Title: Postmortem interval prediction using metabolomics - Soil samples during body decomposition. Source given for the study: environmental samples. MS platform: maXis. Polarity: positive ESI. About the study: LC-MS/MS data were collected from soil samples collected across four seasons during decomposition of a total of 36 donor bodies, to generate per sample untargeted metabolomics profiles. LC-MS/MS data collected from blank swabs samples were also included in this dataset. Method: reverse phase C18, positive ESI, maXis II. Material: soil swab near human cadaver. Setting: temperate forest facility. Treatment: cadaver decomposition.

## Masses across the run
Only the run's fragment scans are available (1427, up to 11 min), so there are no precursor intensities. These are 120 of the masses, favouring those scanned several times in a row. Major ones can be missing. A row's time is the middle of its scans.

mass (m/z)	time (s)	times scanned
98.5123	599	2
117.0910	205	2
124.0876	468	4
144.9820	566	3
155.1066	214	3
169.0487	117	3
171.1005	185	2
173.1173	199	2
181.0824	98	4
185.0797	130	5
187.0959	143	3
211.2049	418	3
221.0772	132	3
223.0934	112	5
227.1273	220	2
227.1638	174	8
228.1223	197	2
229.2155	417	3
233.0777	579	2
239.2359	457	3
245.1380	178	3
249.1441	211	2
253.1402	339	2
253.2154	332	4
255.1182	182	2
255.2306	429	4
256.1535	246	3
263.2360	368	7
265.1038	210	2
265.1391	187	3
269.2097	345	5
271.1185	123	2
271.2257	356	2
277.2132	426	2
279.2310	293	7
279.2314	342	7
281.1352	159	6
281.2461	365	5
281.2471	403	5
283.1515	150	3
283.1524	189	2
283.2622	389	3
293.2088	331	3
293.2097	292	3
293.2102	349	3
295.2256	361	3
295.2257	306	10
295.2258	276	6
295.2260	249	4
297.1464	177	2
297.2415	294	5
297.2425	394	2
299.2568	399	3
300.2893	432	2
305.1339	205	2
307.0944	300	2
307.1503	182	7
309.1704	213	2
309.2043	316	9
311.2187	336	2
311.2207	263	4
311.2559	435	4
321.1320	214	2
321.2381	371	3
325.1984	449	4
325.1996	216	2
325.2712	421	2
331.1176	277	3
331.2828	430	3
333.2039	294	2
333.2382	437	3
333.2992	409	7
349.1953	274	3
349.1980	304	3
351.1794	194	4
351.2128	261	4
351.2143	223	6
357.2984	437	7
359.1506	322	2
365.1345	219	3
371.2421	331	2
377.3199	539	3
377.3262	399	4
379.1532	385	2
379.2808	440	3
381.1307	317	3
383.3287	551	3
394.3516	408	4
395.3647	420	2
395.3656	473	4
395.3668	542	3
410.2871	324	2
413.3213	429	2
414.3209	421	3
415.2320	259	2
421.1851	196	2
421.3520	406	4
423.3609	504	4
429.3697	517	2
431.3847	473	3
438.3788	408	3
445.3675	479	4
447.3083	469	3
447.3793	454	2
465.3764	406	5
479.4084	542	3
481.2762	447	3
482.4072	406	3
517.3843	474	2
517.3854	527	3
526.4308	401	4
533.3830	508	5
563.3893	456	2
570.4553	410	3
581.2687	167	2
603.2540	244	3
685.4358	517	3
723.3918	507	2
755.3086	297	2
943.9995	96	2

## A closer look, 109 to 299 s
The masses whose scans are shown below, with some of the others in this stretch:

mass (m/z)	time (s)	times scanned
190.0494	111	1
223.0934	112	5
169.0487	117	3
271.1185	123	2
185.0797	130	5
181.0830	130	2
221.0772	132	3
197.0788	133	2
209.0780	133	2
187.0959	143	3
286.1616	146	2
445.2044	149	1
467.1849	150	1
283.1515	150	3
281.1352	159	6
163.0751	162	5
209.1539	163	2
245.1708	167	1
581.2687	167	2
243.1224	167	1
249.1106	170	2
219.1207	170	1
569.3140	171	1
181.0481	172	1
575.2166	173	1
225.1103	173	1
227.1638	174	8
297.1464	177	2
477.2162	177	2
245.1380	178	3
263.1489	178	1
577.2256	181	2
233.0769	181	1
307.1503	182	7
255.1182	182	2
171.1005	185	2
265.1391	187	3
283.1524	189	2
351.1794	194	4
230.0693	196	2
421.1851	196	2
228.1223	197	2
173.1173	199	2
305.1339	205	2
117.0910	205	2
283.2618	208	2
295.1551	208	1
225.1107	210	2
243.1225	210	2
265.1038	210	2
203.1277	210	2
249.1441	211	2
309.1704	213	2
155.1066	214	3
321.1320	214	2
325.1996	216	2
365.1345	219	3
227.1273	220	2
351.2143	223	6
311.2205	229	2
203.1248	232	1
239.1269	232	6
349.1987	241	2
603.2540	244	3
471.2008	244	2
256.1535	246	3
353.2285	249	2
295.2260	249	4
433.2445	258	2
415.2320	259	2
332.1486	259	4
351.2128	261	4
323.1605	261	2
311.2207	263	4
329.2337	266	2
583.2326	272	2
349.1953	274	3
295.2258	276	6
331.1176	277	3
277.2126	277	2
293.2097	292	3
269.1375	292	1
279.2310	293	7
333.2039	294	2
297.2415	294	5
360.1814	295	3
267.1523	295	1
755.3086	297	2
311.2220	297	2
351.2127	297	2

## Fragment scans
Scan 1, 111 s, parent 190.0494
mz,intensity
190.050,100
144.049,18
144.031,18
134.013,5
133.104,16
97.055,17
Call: Best ion formula, uncertain: C10H8NO3+.

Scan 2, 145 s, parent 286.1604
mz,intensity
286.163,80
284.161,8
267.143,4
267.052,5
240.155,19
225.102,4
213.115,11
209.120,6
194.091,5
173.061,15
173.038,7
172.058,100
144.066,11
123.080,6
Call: The ion is C14H24NO5+. This scan alone may not settle the call.

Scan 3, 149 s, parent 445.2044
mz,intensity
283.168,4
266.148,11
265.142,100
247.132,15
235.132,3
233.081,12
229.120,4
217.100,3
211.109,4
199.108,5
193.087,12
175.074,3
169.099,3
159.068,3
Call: Level 3: C21H32O10 | [M+H]+ | CC(C=CC1(O)C2(C)COC1(C)CC(OC1OC(CO)C(O)C(O)C1O)C2)=CC(=O)O or isomer. Belongs to Prenol lipids.
Assigned peaks:
  265.142 C15H21O4+
  247.132 C15H19O3+
  235.132 C14H19O3+
  229.120 C15H17O2+
  193.087 C11H13O3+

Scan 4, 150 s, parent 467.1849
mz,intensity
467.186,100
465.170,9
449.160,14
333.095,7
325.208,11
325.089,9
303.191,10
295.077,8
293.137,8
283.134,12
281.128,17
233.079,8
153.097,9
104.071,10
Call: Elutes with scan 3, and the two masses fit one molecule, C21H32O10, as [M+H]+ there and [M+Na]+ here. So this ion is probably C21H32NaO10+.

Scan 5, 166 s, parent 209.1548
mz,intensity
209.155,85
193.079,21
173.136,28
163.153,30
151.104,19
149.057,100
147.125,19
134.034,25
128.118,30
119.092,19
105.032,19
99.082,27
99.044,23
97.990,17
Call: Best ion formula, uncertain: C13H21O2+. This scan alone may not settle the call.

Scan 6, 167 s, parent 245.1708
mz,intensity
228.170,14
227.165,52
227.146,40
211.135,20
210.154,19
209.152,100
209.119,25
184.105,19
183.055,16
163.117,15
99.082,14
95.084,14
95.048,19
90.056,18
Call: Best ion formula, uncertain: C13H25O4+. This ion alone may not settle the call.

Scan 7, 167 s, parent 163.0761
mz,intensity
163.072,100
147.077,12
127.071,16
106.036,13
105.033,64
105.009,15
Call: Tentative formulas, best first: C10H11O2+, score 0.10.

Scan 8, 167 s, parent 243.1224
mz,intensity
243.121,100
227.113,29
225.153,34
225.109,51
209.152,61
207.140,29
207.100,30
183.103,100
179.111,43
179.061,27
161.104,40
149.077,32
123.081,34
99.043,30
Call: Best ion formula, uncertain: C12H19O5+. Much of the strong signal is not assigned to this ion.

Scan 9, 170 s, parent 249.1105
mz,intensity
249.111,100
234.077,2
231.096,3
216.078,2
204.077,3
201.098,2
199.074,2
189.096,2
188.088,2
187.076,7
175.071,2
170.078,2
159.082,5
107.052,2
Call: Best ion formula, uncertain: C14H17O4+.

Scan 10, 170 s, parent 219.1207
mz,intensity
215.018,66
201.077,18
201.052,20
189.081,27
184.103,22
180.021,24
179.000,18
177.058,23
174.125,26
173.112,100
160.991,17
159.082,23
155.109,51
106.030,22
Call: The ion is C10H19O5+. This scan alone may not settle the call. Much of the strong signal is not assigned to this ion.

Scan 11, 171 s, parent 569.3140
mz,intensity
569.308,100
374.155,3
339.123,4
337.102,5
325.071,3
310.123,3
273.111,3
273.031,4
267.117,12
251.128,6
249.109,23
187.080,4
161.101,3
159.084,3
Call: The ion is C24H50NaO13+. This ion alone may not settle the call.

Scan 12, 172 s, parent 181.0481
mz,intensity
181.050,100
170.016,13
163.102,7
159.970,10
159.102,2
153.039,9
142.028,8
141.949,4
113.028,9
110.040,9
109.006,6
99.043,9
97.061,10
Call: Best ion formula, uncertain: C9H9O4+. This scan alone may not settle the call.

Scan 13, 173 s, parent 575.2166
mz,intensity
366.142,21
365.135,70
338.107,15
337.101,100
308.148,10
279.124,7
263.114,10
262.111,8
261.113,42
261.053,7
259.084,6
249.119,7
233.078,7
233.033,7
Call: Best ion formula, uncertain: C31H36NaO9+. This scan alone may not settle the call. Confidence 0.70.
Assigned peaks:
  337.101 C18H18NaO5+
  279.124 C15H19O5+
  263.114 C11H19O7+
  261.113 C15H17O4+
  259.084 C11H15O7+

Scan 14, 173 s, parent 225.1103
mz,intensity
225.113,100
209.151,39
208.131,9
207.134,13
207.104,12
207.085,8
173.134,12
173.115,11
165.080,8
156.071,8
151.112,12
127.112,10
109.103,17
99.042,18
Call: Mass differences fit C2H2O3 to 151.112. Fragments with one fitting formula: 109.103 C8H13+.

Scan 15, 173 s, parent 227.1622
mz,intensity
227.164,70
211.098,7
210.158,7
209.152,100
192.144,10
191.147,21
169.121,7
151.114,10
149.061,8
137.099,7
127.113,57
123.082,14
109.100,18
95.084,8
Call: Ion C13H23O3+, likely [M+H]+ of C13H22O3; structure open. This scan alone may not settle the call. Confidence 0.92.
Candidates for C13H22O3 [M+H]+, with the chance of each:
  6,6-dimethyl-2,5,10-undecanetrione, CC(=O)CCCC(C)(C)C(=O)CCC(C)=O 22%
  not listed 78%
Assigned peaks:
  227.164 C13H23O3+ precursor
  209.152 C13H21O2+
  169.121 C10H17O2+
  127.113 C8H15O+
  123.082 C8H11O+
  109.100 C8H13+
  95.084 C7H11+

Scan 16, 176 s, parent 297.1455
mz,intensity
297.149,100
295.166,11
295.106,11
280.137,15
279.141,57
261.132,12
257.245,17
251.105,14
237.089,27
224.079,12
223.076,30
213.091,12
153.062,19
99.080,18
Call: Best ion formula, uncertain: C19H21O3+. This scan alone may not settle the call.

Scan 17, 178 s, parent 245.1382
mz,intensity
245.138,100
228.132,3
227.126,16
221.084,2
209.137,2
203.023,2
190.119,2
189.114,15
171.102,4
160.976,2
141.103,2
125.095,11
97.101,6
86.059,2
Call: The ion is C12H21O5+. Confidence 0.96.
Assigned peaks:
  245.138 C12H21O5+ precursor
  227.126 C12H19O4+
  189.114 C9H17O4+
  171.102 C9H15O3+
  125.095 C8H13O+
  97.101 C7H13+

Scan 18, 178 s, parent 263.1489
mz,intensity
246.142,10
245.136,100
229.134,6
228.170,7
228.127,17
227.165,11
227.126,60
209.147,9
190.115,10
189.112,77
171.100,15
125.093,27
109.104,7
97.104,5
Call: Ion C12H23O6+, likely [M+H]+ of C12H22O6; structure open. This scan alone may not settle the call. Confidence 0.71.
Assigned peaks:
  245.136 C12H21O5+
  227.126 C12H19O4+
  189.112 C9H17O4+
  171.100 C9H15O3+

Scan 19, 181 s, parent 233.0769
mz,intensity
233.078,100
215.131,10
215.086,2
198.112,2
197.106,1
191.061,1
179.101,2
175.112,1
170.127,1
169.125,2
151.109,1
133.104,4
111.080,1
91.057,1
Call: Best ion formula, uncertain: C11H14NaO4+. This ion alone may not settle the call.

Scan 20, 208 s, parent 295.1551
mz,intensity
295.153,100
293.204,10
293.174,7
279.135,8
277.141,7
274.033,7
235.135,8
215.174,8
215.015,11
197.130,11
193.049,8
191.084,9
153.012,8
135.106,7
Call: Mass differences fit C2H4O2 to 235.135.

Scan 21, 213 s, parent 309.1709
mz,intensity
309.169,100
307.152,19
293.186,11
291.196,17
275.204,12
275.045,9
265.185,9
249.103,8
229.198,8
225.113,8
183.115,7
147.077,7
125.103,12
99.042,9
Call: Unknown.

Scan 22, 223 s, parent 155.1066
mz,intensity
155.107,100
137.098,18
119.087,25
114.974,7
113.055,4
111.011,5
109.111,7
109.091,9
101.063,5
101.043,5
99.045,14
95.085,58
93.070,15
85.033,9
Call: Ion C9H15O2+, likely [M+H]+ of C9H14O2; structure open. Confidence 0.92.
Candidates for C9H14O2 [M+H]+, with the chance of each:
  CC1CCC2CCC(=O)OC12 14%
  Octahydrocoumarin, trans-(-)-, O=C1CCC2CCCCC2O1 14%
  2-(5-methylcyclohex-2-en-1-yl)acetic acid, CC1CC=CC(CC(=O)O)C1 6%
  not listed 66%
Assigned peaks:
  155.107 C9H15O2+ precursor
  119.087 C9H11+
  99.045 C5H7O2+
  95.085 C7H11+
  93.070 C7H9+

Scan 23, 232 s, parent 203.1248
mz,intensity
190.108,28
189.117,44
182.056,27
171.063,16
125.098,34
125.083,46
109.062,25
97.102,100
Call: The ion is C10H19O4+. This scan alone may not settle the call.

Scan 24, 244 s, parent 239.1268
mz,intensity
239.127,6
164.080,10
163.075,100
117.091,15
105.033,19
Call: Ion C13H19O4+, likely [M+H]+ of C13H18O4; structure open. Confidence 1.00. Class: Benzene and substituted derivatives.
Assigned peaks:
  239.127 C13H19O4+ precursor
  163.075 C10H11O2+
  117.091 C6H13O2+
  105.033 C7H5O+

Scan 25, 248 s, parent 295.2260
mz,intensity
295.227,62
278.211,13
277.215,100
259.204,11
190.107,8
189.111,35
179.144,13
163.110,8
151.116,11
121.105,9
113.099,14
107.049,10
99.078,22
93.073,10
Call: The ion is C18H31O3+. Confidence 1.00. Class: Fatty Acyls.
Assigned peaks:
  295.227 C18H31O3+ precursor
  277.215 C18H29O2+
  259.204 C18H27O+
  179.144 C12H19O+
  163.110 C11H15O+
  107.049 C7H7O+

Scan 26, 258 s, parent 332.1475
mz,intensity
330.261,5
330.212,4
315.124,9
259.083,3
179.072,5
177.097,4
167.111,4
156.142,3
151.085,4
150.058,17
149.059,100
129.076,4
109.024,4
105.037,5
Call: The ion is C18H22NO5+. Confidence 0.95.
Assigned peaks:
  315.124 C18H19O5+
  149.059 C9H9O2+

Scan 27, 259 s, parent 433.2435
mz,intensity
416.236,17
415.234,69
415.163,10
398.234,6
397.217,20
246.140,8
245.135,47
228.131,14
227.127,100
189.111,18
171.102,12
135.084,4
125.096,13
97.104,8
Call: Best ion formula, uncertain: C21H37O9+.
Assigned peaks:
  415.234 C21H35O8+
  227.127 C12H19O4+
  189.111 C9H17O4+
  171.102 C9H15O3+
  125.096 C8H13O+

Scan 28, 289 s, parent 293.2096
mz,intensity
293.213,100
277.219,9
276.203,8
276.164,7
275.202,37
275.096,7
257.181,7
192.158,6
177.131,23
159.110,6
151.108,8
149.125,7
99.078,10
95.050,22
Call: Best ion formula, uncertain: C18H29O3+.

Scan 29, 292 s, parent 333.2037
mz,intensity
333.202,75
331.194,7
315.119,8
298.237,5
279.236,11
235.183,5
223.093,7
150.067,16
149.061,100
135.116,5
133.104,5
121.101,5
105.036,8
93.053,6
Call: Best ion formula, uncertain: C20H29O4+. Confidence 0.60.
Assigned peaks:
  333.202 C20H29O4+ precursor
  149.061 C9H9O2+
  135.116 C10H15+
  121.101 C9H13+
  93.053 C3H9O3+

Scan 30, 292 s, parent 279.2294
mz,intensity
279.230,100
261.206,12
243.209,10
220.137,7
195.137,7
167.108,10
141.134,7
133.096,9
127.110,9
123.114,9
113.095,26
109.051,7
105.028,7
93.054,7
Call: The ion is C18H31O2+. This scan alone may not settle the call.

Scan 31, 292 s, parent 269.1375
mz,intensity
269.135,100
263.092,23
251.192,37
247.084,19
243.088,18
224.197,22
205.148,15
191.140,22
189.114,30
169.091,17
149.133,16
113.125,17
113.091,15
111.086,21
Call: Best ion formula, uncertain: C12H22NaO5+. This ion alone may not settle the call. Much of the strong signal is not assigned to this ion.

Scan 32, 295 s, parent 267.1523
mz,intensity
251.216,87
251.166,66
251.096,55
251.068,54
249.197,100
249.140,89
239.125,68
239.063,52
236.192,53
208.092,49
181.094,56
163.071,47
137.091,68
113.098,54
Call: Mass differences fit H2O to 249.140. Fragments with one fitting formula: 113.098 C7H13O+.

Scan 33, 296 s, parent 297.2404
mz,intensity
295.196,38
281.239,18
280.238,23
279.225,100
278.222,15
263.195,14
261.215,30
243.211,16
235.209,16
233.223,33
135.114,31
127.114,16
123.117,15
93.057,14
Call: The ion is C18H33O3+. This scan alone may not settle the call. Much of the strong signal is not assigned to this ion.

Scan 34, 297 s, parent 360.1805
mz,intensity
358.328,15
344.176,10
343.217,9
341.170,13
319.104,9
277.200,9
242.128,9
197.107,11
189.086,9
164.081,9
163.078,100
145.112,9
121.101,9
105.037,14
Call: Best ion formula, uncertain: C20H26NO5+. Much of the strong signal is not assigned to this ion.

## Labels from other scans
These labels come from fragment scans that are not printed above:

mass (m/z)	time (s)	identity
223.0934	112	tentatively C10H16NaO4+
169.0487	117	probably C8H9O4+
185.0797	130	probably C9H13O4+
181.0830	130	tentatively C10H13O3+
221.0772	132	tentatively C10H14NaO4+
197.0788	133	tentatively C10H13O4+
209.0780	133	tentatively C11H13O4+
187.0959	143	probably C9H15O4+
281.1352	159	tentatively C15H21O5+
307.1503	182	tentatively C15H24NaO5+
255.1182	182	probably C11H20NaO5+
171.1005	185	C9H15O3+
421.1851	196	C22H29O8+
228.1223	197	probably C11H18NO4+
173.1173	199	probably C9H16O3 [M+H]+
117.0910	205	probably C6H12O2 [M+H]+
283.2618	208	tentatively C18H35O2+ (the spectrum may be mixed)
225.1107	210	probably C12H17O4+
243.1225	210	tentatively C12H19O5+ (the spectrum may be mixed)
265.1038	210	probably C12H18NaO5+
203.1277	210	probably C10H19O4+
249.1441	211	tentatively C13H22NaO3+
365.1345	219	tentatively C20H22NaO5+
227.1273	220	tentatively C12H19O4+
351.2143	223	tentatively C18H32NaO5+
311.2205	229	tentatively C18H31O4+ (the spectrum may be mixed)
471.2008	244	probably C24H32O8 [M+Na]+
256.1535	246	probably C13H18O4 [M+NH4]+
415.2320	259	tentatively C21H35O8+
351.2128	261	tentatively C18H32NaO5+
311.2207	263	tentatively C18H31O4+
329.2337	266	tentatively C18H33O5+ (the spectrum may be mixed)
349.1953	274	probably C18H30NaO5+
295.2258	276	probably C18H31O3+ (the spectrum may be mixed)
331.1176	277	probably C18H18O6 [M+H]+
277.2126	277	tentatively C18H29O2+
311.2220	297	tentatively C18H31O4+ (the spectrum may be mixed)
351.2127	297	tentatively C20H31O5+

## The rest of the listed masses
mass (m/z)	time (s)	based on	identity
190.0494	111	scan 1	tentatively C10H8NO3+
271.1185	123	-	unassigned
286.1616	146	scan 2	probably C14H24NO5+
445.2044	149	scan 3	tentatively CC(C=CC1(O)C2(C)COC1(C)CC(OC1OC(CO)C(O)C(O)C1O)C2)=CC(=O)O or an isomer, C21H32O10 [M+H]+
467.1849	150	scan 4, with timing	probably [M+Na]+ of the molecule that gives 445.2044 (C21H32O10)
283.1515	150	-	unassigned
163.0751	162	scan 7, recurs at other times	unassigned (perhaps background, or a peak's tail)
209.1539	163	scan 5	tentatively C13H21O2+
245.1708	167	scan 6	tentatively C13H25O4+
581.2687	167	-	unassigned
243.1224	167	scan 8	tentatively C12H19O5+ (the spectrum may be mixed)
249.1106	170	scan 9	tentatively C14H17O4+
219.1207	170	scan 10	probably C10H19O5+ (the spectrum may be mixed)
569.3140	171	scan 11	probably C24H50NaO13+
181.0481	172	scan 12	tentatively C9H9O4+
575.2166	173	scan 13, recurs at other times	tentatively C31H36NaO9+ (perhaps background, or a peak's tail)
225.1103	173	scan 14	unassigned
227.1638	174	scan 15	probably C13H22O3 [M+H]+
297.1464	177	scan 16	tentatively C19H21O3+
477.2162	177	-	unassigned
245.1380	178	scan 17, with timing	probably [M+H-H2O]+ of the molecule that gives 263.1489 (C12H22O6)
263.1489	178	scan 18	probably C12H22O6 [M+H]+
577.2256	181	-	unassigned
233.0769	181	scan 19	tentatively C11H14NaO4+
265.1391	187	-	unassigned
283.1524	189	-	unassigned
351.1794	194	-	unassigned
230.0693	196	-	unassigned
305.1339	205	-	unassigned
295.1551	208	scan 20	unassigned
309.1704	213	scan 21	unassigned
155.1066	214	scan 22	probably C9H14O2 [M+H]+
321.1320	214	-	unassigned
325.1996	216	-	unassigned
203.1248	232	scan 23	probably C10H19O4+
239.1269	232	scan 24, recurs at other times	probably C13H18O4 [M+H]+ (perhaps background, or a peak's tail)
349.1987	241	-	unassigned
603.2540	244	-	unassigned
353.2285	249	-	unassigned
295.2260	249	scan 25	C18H31O3+
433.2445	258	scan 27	tentatively C21H37O9+
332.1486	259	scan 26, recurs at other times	C18H22NO5+ (perhaps background, or a peak's tail)
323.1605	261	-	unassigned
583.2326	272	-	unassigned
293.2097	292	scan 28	tentatively C18H29O3+
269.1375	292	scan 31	tentatively C12H22NaO5+ (the spectrum may be mixed)
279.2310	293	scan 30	probably C18H31O2+
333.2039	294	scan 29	tentatively C20H29O4+
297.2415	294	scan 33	probably C18H33O3+ (the spectrum may be mixed)
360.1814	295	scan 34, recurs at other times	tentatively C20H26NO5+ (the spectrum may be mixed) (perhaps background, or a peak's tail)
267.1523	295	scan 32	unassigned
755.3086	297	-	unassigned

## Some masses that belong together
- At 149 s, 2 masses probably come from one molecule, tentatively CC(C=CC1(O)C2(C)COC1(C)CC(OC1OC(CO)C(O)C(O)C1O)C2)=CC(=O)O or an isomer (C21H32O10): 445.2044 [M+H]+ and 467.1849 [M+Na]+.
- At 178 s, 2 masses probably come from one molecule, C12H22O6: 263.1489 [M+H]+ and 245.1380 [M+H-H2O]+.